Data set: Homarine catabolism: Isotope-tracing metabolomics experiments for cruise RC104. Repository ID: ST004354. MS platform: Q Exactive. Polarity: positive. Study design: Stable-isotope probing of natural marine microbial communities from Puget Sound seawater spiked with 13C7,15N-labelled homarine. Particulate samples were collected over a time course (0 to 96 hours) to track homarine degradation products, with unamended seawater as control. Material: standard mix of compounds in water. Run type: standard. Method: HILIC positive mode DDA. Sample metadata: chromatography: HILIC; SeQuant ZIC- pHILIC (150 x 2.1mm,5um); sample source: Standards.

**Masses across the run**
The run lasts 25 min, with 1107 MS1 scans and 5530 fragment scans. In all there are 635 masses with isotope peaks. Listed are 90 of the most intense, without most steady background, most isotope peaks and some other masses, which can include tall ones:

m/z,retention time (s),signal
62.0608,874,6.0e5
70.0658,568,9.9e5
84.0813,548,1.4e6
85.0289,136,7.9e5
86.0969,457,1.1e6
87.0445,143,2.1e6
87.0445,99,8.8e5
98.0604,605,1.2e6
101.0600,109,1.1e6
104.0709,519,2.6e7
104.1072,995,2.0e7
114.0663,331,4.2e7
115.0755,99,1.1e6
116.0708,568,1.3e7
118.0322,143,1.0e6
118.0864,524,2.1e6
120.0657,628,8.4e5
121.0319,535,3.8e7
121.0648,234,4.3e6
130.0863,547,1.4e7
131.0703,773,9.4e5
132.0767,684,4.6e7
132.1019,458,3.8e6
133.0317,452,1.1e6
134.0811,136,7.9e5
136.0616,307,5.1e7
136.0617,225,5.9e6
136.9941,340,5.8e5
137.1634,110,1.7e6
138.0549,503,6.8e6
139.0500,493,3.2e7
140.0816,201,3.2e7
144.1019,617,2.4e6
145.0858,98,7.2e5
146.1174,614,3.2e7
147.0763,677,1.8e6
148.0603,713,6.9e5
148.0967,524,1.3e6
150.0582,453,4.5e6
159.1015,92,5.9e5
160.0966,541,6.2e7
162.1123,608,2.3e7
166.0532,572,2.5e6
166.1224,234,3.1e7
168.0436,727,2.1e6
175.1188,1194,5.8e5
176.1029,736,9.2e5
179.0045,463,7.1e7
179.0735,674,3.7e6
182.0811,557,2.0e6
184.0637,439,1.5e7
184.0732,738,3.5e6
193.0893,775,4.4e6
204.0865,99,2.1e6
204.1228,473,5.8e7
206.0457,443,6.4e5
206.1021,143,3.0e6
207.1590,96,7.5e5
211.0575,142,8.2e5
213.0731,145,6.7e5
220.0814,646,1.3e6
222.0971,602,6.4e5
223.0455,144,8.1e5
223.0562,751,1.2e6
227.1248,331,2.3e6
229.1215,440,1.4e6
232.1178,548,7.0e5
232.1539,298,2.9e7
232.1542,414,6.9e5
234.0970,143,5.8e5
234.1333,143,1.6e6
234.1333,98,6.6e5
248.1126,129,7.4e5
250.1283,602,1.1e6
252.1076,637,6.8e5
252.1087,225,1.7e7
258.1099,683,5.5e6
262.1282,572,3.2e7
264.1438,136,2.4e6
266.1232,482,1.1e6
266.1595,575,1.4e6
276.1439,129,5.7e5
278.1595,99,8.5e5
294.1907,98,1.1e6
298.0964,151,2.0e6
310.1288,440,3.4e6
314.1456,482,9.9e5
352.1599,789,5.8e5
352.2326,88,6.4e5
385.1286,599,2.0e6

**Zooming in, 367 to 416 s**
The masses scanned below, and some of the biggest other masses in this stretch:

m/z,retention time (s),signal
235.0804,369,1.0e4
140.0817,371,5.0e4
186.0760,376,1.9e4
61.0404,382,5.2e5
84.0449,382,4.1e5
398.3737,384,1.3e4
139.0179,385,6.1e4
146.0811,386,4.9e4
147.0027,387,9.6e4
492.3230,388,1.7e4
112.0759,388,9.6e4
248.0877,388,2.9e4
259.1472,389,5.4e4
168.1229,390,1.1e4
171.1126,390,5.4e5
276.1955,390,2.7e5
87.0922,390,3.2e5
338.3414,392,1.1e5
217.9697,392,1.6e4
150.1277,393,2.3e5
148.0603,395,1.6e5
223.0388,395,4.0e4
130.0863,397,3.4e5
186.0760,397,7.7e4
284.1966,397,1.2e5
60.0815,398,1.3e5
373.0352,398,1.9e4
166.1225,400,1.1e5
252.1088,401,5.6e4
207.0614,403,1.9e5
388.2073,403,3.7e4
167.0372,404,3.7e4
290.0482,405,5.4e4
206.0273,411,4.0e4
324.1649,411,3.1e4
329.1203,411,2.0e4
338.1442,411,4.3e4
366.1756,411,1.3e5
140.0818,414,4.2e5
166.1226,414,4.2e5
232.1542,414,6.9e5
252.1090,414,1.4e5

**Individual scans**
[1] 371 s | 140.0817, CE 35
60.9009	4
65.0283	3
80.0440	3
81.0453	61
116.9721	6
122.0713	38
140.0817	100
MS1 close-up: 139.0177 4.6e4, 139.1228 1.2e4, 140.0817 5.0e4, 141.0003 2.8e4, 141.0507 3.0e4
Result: Assigned ions: 122.0713 C6H8N3+, 81.0453 C4H5N2+. [M+H]+ of C6H9N3O, probably 4-Amino-5-hydroxymethyl-2-methylpyrimidine, Cc1ncc(CO)c(=N)[nH]1. Class: Diazines.
Chance of each structure for C6H9N3O [M+H]+: 4-Amino-5-hydroxymethyl-2-methylpyrimidine, Cc1ncc(CO)c(=N)[nH]1 79%; something else 21%

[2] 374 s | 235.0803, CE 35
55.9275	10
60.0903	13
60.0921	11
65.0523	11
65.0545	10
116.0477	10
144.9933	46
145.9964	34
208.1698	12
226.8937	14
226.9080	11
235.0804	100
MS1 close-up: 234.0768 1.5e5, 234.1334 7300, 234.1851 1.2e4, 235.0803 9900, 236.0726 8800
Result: The ion is C7H17NNaO4S+. The selected precursor is its M+1 isotope peak.

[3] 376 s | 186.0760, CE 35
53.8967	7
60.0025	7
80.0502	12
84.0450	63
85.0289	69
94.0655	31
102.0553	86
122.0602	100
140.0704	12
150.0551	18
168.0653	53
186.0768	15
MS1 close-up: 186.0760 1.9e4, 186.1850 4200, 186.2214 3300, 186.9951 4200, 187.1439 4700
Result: Peaks explained: 122.0602 C7H8NO+, 102.0553 C4H8NO2+, 85.0289 C4H5O2+, 84.0450 C4H6NO+. The ion is C8H12NO4+.

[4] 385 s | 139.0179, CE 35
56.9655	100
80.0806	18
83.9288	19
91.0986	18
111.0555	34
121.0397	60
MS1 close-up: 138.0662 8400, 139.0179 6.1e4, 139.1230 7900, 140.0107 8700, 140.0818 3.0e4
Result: Unknown.

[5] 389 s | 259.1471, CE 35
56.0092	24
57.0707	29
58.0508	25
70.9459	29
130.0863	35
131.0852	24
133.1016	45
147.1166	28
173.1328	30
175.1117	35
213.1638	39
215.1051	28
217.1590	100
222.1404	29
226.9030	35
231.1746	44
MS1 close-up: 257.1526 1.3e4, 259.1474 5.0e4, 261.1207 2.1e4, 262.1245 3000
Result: By mass alone: 133.1016 C10H13+, 130.0863 C6H12NO2+.

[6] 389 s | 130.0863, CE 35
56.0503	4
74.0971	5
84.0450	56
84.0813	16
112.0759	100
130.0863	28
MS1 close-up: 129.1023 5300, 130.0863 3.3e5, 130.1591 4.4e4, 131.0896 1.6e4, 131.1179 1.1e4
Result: Peaks explained: 112.0759 C6H10NO+, 84.0813 C5H10N+, 84.0450 C4H6NO+, 74.0971 C4H12N+. The ion is C6H12NO2+.

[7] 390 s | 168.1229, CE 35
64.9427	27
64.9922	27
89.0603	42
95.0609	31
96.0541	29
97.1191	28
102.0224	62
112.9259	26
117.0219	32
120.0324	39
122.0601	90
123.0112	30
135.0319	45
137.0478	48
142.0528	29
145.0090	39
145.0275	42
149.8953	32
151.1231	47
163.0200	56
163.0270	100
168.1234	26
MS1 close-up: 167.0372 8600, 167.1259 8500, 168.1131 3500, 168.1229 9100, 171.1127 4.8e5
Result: Tentative composition C6H18NO4+. This spectrum alone may not be enough to confirm it. The spectrum may be mixed.

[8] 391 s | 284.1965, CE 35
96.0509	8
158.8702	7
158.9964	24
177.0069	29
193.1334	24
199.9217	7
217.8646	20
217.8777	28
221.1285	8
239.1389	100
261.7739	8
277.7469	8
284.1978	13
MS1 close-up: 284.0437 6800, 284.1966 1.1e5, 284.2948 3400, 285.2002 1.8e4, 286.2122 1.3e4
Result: Tentative composition C14H26N3O3+. This scan alone may not settle the call.

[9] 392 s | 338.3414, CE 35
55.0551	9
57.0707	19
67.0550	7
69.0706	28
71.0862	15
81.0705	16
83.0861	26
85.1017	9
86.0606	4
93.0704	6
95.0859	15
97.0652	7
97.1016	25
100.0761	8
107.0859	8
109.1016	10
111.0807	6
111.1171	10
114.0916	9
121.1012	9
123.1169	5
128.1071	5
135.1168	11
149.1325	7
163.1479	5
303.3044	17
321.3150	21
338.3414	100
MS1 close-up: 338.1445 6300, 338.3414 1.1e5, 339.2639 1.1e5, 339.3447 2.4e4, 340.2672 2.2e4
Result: Fragment formulas: 83.0861 C6H11+, 69.0706 C5H9+. C22H44NO+; most likely C22H43NO as [M+H]+. No structure assigned. Class: Fatty Acyls.

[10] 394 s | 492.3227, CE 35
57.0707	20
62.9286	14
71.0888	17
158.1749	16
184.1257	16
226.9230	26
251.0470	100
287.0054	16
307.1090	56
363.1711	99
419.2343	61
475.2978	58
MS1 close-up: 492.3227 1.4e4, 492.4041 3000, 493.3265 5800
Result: C28H47NO4P+; most likely C28H43O4P as [M+NH4]+. No structure assigned.

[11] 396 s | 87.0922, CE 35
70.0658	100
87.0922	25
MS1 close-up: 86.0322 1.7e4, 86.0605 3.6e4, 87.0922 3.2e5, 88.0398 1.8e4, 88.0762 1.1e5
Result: C4H11N2+; most likely C4H10N2 as [M+H]+. No structure assigned.
Chance of each structure for C4H10N2 [M+H]+: 2-methylprop-1-ene-1,1-diamine, CC(C)=C(N)N 11%; 1-imino-2-methylpropan-2-amine, CC(C)(N)C=N 4%; but-3-ene-1,1-diamine, C=CCC(N)N 4%; 2-(methylideneamino)propan-2-amine, C=NC(C)(C)N 4%; pyrrolidin-3-amine, NC1CCNC1 3%; something else 74%

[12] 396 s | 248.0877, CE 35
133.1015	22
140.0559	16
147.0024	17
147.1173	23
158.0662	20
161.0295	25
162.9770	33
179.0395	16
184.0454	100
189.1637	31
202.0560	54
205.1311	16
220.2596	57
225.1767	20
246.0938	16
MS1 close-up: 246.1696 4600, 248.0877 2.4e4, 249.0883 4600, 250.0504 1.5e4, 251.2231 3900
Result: Unknown.

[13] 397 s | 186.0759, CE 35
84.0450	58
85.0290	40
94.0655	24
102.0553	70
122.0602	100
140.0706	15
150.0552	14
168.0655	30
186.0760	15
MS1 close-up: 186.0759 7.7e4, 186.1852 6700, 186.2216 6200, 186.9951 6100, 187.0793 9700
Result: Assigned ions: 122.0602 C7H8NO+, 102.0553 C4H8NO2+. The ion is C8H12NO4+.

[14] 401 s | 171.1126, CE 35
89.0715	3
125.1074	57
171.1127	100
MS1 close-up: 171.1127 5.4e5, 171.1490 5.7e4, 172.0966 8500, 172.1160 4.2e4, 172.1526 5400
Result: Assigned product ions: 125.1074 C7H13N2+, 89.0715 C3H9N2O+. The ion is C8H15N2O2+.

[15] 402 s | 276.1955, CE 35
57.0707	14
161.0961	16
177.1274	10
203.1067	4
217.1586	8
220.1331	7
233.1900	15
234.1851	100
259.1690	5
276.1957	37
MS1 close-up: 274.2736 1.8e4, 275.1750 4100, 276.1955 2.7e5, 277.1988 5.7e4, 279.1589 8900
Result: Peaks explained: 234.1851 C15H24NO+, 233.1900 C16H25O+, 161.0961 C11H13O+. The ion is C17H26NO2+.
Chance of each structure for C17H25NO2 [M+H]+: CC(C)(C)c1cc(C2CC(=O)N2)cc(C(C)(C)C)c1O (in silico) 10%; 3-(3,5-ditert-butyl-2-hydroxyphenyl)prop-2-enamide, CC(C)(C)c1cc(C=CC(N)=O)c(O)c(C(C)(C)C)c1 3%; something else 87%

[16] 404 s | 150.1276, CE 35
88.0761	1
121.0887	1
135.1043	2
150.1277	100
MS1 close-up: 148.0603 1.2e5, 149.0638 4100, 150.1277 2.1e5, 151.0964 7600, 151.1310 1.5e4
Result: The ion is C10H16N+.

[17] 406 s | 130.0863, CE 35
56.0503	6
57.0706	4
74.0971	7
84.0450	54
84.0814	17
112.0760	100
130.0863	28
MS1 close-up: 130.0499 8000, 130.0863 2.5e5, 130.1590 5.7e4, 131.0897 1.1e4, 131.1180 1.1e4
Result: Fragments: 112.0760 C6H10NO+, 84.0814 C5H10N+, 84.0450 C4H6NO+. C6H12NO2+; most likely C6H11NO2 as [M+H]+. No structure assigned.

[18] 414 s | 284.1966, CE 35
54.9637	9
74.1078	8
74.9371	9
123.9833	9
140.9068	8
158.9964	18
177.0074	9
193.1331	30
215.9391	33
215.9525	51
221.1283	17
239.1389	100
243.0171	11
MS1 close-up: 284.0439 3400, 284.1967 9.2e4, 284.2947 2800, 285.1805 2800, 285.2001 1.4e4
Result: Tentative composition C14H26N3O3+. This scan alone may not settle the call.

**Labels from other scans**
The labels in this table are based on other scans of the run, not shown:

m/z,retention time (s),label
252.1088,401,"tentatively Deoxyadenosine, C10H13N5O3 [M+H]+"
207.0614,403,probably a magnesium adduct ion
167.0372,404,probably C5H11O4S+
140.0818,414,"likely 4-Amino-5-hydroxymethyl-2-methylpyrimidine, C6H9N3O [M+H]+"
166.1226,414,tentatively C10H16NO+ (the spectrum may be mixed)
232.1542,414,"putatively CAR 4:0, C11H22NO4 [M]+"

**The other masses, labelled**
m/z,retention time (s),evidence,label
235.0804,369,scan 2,perhaps an isotope peak of C7H17NNaO4S+
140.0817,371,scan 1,"likely 4-Amino-5-hydroxymethyl-2-methylpyrimidine, C6H9N3O [M+H]+"
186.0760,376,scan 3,C8H12NO4+
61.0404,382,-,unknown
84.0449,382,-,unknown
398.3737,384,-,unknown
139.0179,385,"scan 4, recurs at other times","unknown (perhaps background, or a peak's tail)"
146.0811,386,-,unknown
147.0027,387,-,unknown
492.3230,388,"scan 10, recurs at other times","probably C28H43O4P [M+NH4]+ (perhaps background, or a peak's tail)"
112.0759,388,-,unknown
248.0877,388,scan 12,unknown
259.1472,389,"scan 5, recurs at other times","unknown (perhaps background, or a peak's tail)"
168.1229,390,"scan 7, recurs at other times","tentatively C6H18NO4+ (the spectrum may be mixed) (perhaps background, or a peak's tail)"
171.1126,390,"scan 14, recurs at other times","C8H15N2O2+ (perhaps background, or a peak's tail)"
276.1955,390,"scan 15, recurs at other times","C17H26NO2+ (perhaps background, or a peak's tail)"
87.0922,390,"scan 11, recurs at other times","probably C4H10N2 [M+H]+ (perhaps background, or a peak's tail)"
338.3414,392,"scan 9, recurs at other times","probably C22H43NO [M+H]+ (perhaps background, or a peak's tail)"
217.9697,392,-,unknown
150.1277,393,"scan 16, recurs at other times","C10H16N+ (perhaps background, or a peak's tail)"
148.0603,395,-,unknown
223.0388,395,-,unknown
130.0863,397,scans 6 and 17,probably C6H11NO2 [M+H]+
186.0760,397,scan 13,C8H12NO4+
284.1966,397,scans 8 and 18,tentatively C14H26N3O3+
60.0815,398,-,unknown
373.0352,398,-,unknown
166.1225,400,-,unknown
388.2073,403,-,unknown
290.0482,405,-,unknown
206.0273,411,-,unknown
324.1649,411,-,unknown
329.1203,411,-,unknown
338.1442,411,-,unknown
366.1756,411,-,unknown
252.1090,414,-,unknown